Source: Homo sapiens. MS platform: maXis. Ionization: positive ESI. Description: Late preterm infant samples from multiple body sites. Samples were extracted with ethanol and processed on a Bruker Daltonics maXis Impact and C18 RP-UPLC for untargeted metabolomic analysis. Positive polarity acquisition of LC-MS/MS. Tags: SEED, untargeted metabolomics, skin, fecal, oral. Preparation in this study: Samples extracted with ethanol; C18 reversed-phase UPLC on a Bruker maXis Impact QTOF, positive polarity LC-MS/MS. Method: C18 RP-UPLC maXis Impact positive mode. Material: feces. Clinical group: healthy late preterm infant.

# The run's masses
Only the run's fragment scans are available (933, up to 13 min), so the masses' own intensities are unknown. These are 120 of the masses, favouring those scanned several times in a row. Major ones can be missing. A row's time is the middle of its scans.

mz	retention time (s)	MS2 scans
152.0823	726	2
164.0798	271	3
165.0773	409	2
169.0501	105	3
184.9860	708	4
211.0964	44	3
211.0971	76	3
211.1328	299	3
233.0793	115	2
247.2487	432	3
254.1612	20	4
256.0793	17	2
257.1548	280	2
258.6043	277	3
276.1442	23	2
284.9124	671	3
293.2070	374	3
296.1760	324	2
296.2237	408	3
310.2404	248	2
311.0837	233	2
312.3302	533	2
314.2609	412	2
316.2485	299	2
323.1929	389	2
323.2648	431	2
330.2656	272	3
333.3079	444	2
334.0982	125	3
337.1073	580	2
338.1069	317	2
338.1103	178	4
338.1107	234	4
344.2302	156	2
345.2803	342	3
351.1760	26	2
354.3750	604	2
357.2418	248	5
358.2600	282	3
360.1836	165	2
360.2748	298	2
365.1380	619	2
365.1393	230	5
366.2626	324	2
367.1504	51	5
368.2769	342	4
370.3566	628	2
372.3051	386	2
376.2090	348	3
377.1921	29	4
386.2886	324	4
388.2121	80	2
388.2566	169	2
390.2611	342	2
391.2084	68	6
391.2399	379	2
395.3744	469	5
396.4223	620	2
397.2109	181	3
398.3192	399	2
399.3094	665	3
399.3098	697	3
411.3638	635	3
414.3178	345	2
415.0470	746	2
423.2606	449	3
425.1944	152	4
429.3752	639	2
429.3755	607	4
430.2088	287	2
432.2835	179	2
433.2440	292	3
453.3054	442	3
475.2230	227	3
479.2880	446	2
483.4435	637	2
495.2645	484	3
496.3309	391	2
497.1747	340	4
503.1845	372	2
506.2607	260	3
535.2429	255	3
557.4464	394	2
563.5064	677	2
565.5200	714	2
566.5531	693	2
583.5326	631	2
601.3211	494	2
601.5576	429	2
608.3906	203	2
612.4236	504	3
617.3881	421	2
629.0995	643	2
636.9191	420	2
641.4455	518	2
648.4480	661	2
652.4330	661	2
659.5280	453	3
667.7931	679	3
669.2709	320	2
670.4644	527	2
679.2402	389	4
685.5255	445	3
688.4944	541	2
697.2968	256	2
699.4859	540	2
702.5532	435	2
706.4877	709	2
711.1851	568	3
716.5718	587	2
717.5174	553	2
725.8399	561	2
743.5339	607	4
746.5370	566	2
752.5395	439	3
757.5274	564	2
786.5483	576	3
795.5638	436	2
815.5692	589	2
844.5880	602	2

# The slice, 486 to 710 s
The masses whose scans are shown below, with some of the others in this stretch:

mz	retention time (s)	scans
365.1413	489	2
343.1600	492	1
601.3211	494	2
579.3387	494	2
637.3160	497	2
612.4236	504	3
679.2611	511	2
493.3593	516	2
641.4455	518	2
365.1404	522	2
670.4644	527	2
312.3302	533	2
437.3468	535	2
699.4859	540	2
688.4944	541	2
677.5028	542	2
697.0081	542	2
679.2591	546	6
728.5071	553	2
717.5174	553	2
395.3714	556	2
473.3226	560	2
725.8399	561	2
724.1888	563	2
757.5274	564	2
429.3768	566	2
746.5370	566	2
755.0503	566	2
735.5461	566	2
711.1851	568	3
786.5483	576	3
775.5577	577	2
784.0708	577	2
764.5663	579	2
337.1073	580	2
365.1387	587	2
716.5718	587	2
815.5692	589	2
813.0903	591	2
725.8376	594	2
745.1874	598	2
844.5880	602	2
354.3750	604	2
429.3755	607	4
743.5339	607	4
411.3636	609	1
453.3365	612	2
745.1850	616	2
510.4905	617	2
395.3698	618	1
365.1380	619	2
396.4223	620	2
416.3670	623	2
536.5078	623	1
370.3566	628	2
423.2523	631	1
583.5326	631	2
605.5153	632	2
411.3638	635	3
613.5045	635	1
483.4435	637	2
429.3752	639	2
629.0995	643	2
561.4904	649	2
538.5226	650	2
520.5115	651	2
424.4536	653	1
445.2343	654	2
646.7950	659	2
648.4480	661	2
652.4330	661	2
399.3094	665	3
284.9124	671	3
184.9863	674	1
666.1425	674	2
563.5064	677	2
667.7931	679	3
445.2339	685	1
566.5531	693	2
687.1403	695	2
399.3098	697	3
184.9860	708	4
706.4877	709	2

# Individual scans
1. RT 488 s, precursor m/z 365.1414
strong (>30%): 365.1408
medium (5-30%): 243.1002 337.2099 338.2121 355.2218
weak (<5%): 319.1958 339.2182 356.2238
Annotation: Best ion formula, uncertain: C20H22NaO5+. A better scan would help confirm this.

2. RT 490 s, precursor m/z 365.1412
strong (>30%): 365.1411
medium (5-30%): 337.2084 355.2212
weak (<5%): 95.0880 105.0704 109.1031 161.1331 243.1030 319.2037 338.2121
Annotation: Best ion formula, uncertain: C20H22NaO5+. A better scan would help confirm this.

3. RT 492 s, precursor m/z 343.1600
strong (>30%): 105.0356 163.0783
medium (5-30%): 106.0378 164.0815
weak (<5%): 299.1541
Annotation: [M+H]+ of C20H22O5; probably Di(propylene glycol) dibenzoate, CC(COCC(C)OC(=O)c1ccccc1)OC(=O)c1ccccc1 or a near isomer. Confidence 0.76. Class: Benzene and substituted derivatives. A better scan would help confirm this.
Chance of each structure for C20H22O5 [M+H]+:
- 35% Di(propylene glycol) dibenzoate, CC(COCC(C)OC(=O)c1ccccc1)OC(=O)c1ccccc1
- 8% 2-(2-benzoyloxypropoxy)propyl benzoate, CC(COC(=O)c1ccccc1)OCC(C)OC(=O)c1ccccc1
- 7% 3-(3-benzoyloxypropoxy)propyl benzoate, O=C(OCCCOCCCOC(=O)c1ccccc1)c1ccccc1
- 6% 2-(1-benzoyloxypropan-2-yloxy)propyl benzoate, CC(COC(=O)c1ccccc1)OC(C)COC(=O)c1ccccc1
- 44% other
Assigned peaks:
- m/z 105.0356 C7H5O+

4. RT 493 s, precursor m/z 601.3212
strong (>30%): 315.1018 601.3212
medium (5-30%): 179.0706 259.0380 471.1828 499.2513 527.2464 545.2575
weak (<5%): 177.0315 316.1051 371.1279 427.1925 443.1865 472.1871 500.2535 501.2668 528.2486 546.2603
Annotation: Likely formula C28H51O10P ([M+Na]+, ion C28H51NaO10P+). A better scan would help confirm this. Confidence 0.73.
Assigned peaks:
- m/z 371.1279 C15H25NaO7P+
- m/z 471.1828 C20H33NaO9P+
- m/z 527.2464 C24H41NaO9P+
- m/z 545.2575 C24H43NaO10P+
- m/z 601.3212 C28H51NaO10P+ precursor

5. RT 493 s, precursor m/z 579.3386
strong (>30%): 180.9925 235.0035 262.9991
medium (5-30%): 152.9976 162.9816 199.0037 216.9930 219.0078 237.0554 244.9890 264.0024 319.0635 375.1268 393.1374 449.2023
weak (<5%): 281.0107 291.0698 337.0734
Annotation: Elutes with scan 4, and the two masses fit one molecule, C28H51O10P, as [M+Na]+ there and [M+H]+ here. The ion is then C28H52O10P+.

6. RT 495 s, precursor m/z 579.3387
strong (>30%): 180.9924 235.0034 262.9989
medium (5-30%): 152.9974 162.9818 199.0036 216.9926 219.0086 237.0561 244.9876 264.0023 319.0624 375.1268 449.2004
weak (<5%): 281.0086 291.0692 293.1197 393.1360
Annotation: Comes out with scan 4, and the two masses fit one molecule, C28H51O10P, as [M+Na]+ there and [M+H]+ here. That would make the ion C28H52O10P+.

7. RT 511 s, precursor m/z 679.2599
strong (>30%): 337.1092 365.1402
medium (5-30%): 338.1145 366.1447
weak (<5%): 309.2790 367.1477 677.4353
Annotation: Ranked ion formulas (unconfirmed): C33H43O15+, score 0.27.

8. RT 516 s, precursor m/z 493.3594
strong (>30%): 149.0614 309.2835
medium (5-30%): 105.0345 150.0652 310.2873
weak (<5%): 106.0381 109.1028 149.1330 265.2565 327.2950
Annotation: Likely formula C29H48O6 ([M+H]+, ion C29H49O6+). A better scan would help confirm this. Confidence 0.90.
Chance of each structure for C29H48O6 [M+H]+:
- 18% CCCCCCC(O)CCCCCCCCCCC(=O)OCCOCCOC(=O)c1ccccc1 (in silico)
- 82% other
Assigned peaks:
- m/z 105.0345 C7H5O+
- m/z 149.0614 C9H9O2+
- m/z 309.2835 C20H37O2+

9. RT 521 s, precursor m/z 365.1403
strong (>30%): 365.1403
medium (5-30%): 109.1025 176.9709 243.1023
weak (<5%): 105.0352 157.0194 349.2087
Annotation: Best ion formula, uncertain: C20H22NaO5+. A better scan would help confirm this. Confidence 0.89.
Assigned peaks:
- m/z 105.0352 C7H5O+
- m/z 109.1025 C8H13+
- m/z 365.1403 C20H22NaO5+ precursor

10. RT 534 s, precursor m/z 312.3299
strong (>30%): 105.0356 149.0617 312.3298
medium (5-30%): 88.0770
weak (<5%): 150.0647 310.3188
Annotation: Ion formula C20H42NO+; adduct and structure open. A better scan would help confirm this.

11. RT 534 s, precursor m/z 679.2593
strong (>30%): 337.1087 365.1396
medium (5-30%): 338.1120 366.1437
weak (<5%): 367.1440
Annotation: Ranked ion formulas (unconfirmed): C33H43O15+, score 0.24; C31H44NaO15+, score 0.10.

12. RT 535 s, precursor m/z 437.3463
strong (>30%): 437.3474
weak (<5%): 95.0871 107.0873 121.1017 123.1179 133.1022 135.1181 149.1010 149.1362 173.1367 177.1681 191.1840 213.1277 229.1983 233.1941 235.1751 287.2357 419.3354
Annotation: Best ion formula, uncertain: C30H45O2+. Confidence 0.61.
Assigned peaks:
- m/z 95.0871 C7H11+
- m/z 107.0873 C8H11+
- m/z 121.1017 C9H13+
- m/z 123.1179 C9H15+
- m/z 133.1022 C10H13+
- m/z 135.1181 C10H15+
- m/z 213.1277 C15H17O+
- m/z 229.1983 C17H25+
- m/z 287.2357 C20H31O+
- m/z 419.3354 C30H43O+
- m/z 437.3474 C30H45O2+ precursor

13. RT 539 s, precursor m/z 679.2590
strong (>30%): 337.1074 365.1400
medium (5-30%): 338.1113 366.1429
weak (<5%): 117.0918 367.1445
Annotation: Ranked ion formulas (unconfirmed): C33H43O15+, score 0.19; C31H44NaO15+, score 0.11; C40H39O10+, score 0.08.

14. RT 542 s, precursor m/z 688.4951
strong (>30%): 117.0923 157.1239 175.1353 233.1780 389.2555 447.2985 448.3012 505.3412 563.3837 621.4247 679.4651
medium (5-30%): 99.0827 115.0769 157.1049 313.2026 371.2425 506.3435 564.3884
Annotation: Small ions: 99.0827 C6H11O+.

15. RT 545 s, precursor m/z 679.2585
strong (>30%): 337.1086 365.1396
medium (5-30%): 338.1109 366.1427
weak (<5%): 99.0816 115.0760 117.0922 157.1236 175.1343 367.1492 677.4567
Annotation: Ranked ion formulas (unconfirmed): C33H43O15+, score 0.16; C31H44NaO15+, score 0.08; C40H39O10+, score 0.08.

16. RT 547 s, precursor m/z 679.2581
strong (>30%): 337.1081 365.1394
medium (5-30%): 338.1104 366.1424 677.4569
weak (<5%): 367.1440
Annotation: Ranked ion formulas (unconfirmed): C40H39O10+, score 0.12.

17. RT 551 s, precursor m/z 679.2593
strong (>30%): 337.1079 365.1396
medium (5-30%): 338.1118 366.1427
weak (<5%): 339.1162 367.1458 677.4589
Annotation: Ranked ion formulas (unconfirmed): C33H43O15+, score 0.30; C40H39O10+, score 0.12; C28H43N2O17+, score 0.12.

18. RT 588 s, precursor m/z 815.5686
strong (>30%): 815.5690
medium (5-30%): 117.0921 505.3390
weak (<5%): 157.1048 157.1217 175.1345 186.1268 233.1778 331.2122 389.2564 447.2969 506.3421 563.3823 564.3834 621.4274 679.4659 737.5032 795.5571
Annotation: Best ion formula, uncertain: C46H81NaO8P+. Another ion of the same compound would help confirm this. Confidence 0.67.
Assigned peaks:
- m/z 117.0921 C6H13O2+
- m/z 157.1217 C9H17O2+
- m/z 175.1345 C9H19O3+
- m/z 233.1778 C12H25O4+
- m/z 505.3390 C28H51NaO4P+
- m/z 815.5690 C46H81NaO8P+ precursor

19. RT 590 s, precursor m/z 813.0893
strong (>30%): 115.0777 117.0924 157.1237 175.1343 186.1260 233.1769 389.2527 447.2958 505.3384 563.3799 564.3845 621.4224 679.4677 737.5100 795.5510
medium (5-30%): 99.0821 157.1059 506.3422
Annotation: Small ions: 115.0777 C6H11O2+.

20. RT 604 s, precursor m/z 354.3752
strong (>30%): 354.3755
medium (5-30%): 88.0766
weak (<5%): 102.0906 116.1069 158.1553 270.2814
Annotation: Likely formula C23H47NO ([M+H]+, ion C23H48NO+). A better scan would help confirm this. Confidence 0.90.
Chance of each structure for C23H47NO [M+H]+:
- 10% N,N-dimethylhenicosanamide, CCCCCCCCCCCCCCCCCCCCC(=O)N(C)C
- 3% N-methyldocosanamide, CCCCCCCCCCCCCCCCCCCCCC(=O)NC
- 87% other
Assigned peaks:
- m/z 88.0766 C4H10NO+
- m/z 102.0906 C5H12NO+
- m/z 116.1069 C6H14NO+
- m/z 158.1553 C9H20NO+
- m/z 270.2814 C17H36NO+
- m/z 354.3755 C23H48NO+ precursor

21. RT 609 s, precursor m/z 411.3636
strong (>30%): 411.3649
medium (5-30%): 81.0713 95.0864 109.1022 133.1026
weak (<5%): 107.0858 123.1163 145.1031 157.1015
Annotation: Best ion formula, uncertain: C29H47O+. Confidence 0.64.
Chance of each structure for C29H46O [M+H]+:
- 32% Stigmasta-3,5-dien-7-one, CCC(CCC(C)C1CCC2C3C(=O)C=C4C=CCCC4(C)C3CCC12C)C(C)C
- 7% CCC(CCC(C)C1CCC2C3=CC=C4CC(O)C=CC4(C)C3CCC21C)C(C)C
- 61% other
Assigned peaks:
- m/z 81.0713 C6H9+
- m/z 95.0864 C7H11+
- m/z 107.0858 C8H11+
- m/z 109.1022 C8H13+
- m/z 123.1163 C9H15+
- m/z 133.1026 C10H13+
- m/z 145.1031 C11H13+
- m/z 157.1015 C12H13+
- m/z 411.3649 C29H47O+ precursor

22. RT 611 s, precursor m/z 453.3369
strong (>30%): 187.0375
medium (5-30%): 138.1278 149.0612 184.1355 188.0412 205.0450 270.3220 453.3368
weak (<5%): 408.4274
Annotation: Best ion formula, uncertain: C28H46NaO3+. Confidence 0.58.
Chance of each structure for C28H46O3 [M+Na]+:
- 11% Cc1c(O)cc2c(c1C=O)OC(C)(CCCC(C)CCCC(C)CCCC(C)C)CC2
- 10% Cc1cc(O)c(C=O)c2c1OC(C)(CCCC(C)CCCC(C)CCCC(C)C)CC2
- 6% CC(=O)c1c(O)ccc2c1OC(C)(CCCC(C)CCCC(C)CCCC(C)C)CC2
- 4% CC(=O)c1cc2c(cc1O)OC(C)(CCCC(C)CCCC(C)CCCC(C)C)CC2
- 69% other
Assigned peaks:
- m/z 149.0612 C9H9O2+
- m/z 187.0375 C9H8NaO3+
- m/z 453.3368 C28H46NaO3+ precursor

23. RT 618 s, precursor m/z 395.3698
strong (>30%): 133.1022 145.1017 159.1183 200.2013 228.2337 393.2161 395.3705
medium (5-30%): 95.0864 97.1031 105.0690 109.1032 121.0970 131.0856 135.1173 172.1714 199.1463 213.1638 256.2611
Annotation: Best ion formula, uncertain: C29H47+. A better scan would help confirm this.

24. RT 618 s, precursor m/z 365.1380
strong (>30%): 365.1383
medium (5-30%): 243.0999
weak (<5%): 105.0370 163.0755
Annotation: Best ion formula, uncertain: C20H22NaO5+. Confidence 0.88.
Assigned peaks:
- m/z 243.0999 C13H16NaO3+
- m/z 365.1383 C20H22NaO5+ precursor

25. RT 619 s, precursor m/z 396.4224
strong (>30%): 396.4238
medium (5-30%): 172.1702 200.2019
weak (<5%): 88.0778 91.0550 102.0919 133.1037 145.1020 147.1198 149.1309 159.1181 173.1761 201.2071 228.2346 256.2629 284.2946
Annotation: Likely formula C26H53NO ([M+H]+, ion C26H54NO+). Confidence 0.75.
Chance of each structure for C26H53NO [M+H]+:
- 9% N-hexadecyldecanamide, CCCCCCCCCCCCCCCCNC(=O)CCCCCCCCC
- 7% N-tetradecyldodecanamide, CCCCCCCCCCCCCCNC(=O)CCCCCCCCCCC
- 4% N-dodecyltetradecanamide, CCCCCCCCCCCCCC(=O)NCCCCCCCCCCCC
- 4% N-decylhexadecanamide, CCCCCCCCCCCCCCCC(=O)NCCCCCCCCCC
- 76% other
Assigned peaks:
- m/z 88.0778 C4H10NO+
- m/z 102.0919 C5H12NO+
- m/z 172.1702 C10H22NO+
- m/z 200.2019 C12H26NO+
- m/z 228.2346 C14H30NO+
- m/z 256.2629 C16H34NO+
- m/z 284.2946 C18H38NO+
- m/z 396.4238 C26H54NO+ precursor

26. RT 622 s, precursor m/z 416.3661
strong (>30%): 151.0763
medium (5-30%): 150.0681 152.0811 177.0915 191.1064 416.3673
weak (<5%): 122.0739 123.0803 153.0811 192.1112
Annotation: Ranked ion formulas (unconfirmed): C26H46N3O+, score 0.51. If right, neutral C26H45N3O, [M+H]+. If C26H46N3O+: assigned ions: 150.0681 C7H8N3O+, 123.0803 C8H11O+.

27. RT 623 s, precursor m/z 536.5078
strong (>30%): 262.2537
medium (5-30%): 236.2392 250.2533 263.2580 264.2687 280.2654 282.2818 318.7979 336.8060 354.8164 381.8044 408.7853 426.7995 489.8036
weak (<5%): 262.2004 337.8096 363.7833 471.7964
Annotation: Likely formula C34H65NO3 ([M+H]+, ion C34H66NO3+). A better scan would help confirm this. Confidence 0.81.
Assigned peaks:
- m/z 236.2392 C16H30N+
- m/z 250.2533 C17H32N+
- m/z 262.2537 C18H32N+
- m/z 264.2687 C18H34N+
- m/z 280.2654 C18H34NO+
- m/z 282.2818 C18H36NO+

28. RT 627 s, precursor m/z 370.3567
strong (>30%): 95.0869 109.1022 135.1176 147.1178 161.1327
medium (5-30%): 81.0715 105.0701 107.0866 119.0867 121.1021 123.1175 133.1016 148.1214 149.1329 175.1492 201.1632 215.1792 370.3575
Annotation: Best ion formula, uncertain: C27H45+. The selected precursor is its M+1 isotope peak. Confidence 0.75.

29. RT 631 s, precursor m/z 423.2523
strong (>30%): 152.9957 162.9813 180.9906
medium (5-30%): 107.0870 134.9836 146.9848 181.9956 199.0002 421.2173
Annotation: Likely formula C20H39O7P ([M+H]+, ion C20H40O7P+). A better scan would help confirm this. Confidence 0.84.
Chance of each structure for C20H39O7P [M+H]+:
- 30% dibutyl 2-dibutoxyphosphorylbutanedioate, CCCCOC(=O)CC(C(=O)OCCCC)P(=O)(OCCCC)OCCCC
- 11% (1,4-dioctoxy-1,4-dioxobutan-2-yl)phosphonic acid, CCCCCCCCOC(=O)CC(C(=O)OCCCCCCCC)P(=O)(O)O
- 59% other
Assigned peaks:
- m/z 107.0870 C8H11+
- m/z 134.9836 C3H4O4P+
- m/z 146.9848 C4H4O4P+
- m/z 152.9957 C3H6O5P+
- m/z 162.9813 C4H4O5P+
- m/z 180.9906 C4H6O6P+
- m/z 199.0002 C4H8O7P+

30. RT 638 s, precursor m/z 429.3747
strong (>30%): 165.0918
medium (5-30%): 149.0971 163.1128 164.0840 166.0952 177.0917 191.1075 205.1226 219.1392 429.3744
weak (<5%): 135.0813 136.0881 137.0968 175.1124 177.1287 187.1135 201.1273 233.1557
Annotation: Likely formula C29H48O2 ([M+H]+, ion C29H49O2+). Confidence 0.74.
Assigned peaks:
- m/z 137.0968 C9H13O+
- m/z 149.0971 C10H13O+
- m/z 163.1128 C11H15O+
- m/z 165.0918 C10H13O2+
- m/z 175.1124 C12H15O+
- m/z 177.0917 C11H13O2+
- m/z 191.1075 C12H15O2+
- m/z 205.1226 C13H17O2+
- m/z 219.1392 C14H19O2+
- m/z 429.3744 C29H49O2+ precursor

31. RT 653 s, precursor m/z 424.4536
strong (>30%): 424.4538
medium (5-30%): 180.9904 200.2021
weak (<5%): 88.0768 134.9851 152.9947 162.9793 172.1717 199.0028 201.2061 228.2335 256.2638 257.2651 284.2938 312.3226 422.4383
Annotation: Likely formula C28H57NO ([M+H]+, ion C28H58NO+). Confidence 0.91. Class: Fatty Acyls. A better scan would help confirm this.
Chance of each structure for C28H57NO [M+H]+:
- 41% N-hexadecyldodecanamide, CCCCCCCCCCCCCCCCNC(=O)CCCCCCCCCCC
- 13% N-dodecylhexadecanamide, CCCCCCCCCCCCCCCC(=O)NCCCCCCCCCCCC
- 7% N-octadecyldecanamide, CCCCCCCCCCCCCCCCCCNC(=O)CCCCCCCCC
- 4% N-octylicosanamide, CCCCCCCCCCCCCCCCCCCC(=O)NCCCCCCCC
- 3% N-tetradecyltetradecanamide, CCCCCCCCCCCCCCNC(=O)CCCCCCCCCCCCC
- 32% other
Assigned peaks:
- m/z 88.0768 C4H10NO+
- m/z 172.1717 C10H22NO+
- m/z 200.2021 C12H26NO+
- m/z 228.2335 C14H30NO+
- m/z 256.2638 C16H34NO+
- m/z 284.2938 C18H38NO+
- m/z 424.4538 C28H58NO+ precursor

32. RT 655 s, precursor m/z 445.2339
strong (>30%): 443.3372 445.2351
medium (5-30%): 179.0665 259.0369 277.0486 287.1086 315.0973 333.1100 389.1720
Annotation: Best ion formula, uncertain: C20H39NaO7P+. Much of the strong signal is not assigned to this ion.

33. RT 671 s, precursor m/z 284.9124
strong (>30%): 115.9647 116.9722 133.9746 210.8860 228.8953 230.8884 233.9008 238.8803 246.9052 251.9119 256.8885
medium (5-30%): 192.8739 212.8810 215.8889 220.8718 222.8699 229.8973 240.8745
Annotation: Reads as inorganic or metal-containing ion. Confidence 0.80.

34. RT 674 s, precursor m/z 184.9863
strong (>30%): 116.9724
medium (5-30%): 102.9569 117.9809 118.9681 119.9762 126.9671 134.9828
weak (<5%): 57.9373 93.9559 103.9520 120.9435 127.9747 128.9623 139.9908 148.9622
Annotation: Reads as inorganic or metal-containing ion. Confidence 0.80.

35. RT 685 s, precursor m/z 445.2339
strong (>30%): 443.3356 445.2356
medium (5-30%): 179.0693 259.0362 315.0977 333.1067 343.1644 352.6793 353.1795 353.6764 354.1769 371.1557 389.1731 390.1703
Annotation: Best ion formula, uncertain: C20H39NaO7P+.

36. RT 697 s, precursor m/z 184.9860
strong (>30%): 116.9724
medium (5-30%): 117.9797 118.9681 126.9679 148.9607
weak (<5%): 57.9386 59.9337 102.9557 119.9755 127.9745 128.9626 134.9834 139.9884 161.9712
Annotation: Reads as inorganic or metal-containing ion. Confidence 0.80.

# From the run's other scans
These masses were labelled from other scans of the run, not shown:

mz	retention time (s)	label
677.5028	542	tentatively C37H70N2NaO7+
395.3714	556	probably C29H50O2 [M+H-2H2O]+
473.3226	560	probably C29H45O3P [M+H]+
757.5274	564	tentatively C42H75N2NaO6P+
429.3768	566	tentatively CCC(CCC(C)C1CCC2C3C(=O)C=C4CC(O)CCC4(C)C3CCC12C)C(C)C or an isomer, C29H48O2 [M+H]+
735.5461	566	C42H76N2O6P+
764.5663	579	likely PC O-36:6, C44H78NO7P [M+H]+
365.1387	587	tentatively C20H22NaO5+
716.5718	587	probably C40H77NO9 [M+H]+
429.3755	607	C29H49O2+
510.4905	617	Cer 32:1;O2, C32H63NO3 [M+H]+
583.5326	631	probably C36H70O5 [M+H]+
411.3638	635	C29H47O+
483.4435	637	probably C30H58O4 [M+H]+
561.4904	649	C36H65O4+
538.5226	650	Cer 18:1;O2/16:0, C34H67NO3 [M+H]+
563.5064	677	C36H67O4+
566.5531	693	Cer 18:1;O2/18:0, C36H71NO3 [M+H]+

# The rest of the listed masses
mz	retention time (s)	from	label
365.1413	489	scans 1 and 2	tentatively C20H22NaO5+
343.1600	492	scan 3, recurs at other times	likely Di(propylene glycol) dibenzoate or an isomer, C20H22O5 [M+H]+, usually a lab contaminant (perhaps background, or a peak's tail)
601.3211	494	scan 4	probably C28H51O10P [M+Na]+
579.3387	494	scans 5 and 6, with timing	probably [M+H]+ of the molecule that gives 601.3211 (C28H51O10P)
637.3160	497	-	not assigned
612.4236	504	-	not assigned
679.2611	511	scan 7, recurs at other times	not assigned (perhaps background, or a peak's tail)
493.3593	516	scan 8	probably C29H48O6 [M+H]+
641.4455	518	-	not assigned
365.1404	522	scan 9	tentatively C20H22NaO5+
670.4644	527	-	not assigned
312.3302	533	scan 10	probably C20H42NO+
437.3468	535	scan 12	tentatively C30H45O2+
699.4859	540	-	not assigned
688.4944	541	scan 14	not assigned
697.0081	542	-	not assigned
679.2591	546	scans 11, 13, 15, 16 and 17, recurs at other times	not assigned (perhaps background, or a peak's tail)
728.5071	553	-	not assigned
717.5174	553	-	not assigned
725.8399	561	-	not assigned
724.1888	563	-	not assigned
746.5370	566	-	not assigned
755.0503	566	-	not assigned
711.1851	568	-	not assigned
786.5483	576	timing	probably [M+Na]+ of the molecule that gives 764.5663 (likely PC O-36:6)
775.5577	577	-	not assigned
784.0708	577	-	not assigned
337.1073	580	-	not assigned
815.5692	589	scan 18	tentatively C46H81NaO8P+
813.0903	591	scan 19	not assigned
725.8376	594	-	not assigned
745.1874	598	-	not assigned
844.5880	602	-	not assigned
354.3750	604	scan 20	probably C23H47NO [M+H]+
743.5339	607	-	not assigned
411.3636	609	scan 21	tentatively C29H47O+
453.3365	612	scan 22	tentatively C28H46NaO3+
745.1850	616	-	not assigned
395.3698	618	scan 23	tentatively C29H47+
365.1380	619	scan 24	tentatively C20H22NaO5+
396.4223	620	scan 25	probably C26H53NO [M+H]+
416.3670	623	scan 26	not assigned
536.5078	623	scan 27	probably C34H65NO3 [M+H]+
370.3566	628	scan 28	perhaps an isotope peak of C27H45+
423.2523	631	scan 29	probably C20H39O7P [M+H]+
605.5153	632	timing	probably [M+Na]+ of the molecule that gives 583.5326 (C36H70O5)
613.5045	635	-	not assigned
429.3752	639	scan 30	probably C29H48O2 [M+H]+
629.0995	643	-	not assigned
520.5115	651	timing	probably [M+H-H2O]+ of the molecule that gives 538.5226 (Cer 18:1;O2/16:0)
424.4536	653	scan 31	probably C28H57NO [M+H]+
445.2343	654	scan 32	tentatively C20H39NaO7P+ (the spectrum may be mixed)
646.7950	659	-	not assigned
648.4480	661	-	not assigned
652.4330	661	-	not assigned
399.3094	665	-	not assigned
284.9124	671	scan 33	probably an inorganic or metal-containing ion
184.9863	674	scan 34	probably an inorganic or metal-containing ion
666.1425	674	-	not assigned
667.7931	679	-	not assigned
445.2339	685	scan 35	tentatively C20H39NaO7P+
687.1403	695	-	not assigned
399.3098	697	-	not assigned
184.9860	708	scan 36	probably an inorganic or metal-containing ion
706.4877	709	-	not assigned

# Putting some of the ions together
- At 494 s, 2 masses probably come from one molecule, C28H51O10P: 601.3211 [M+Na]+ and 579.3387 [M+H]+.
- At 579 s, 2 masses probably come from one molecule, likely PC O-36:6 (C44H78NO7P): 764.5663 [M+H]+ and 786.5483 [M+Na]+.
- At 631 s, 2 masses probably come from one molecule, C36H70O5: 583.5326 [M+H]+ and 605.5153 [M+Na]+.
- At 650 s, 2 masses probably come from one molecule, Cer 18:1;O2/16:0 (C34H67NO3): 538.5226 [M+H]+ and 520.5115 [M+H-H2O]+.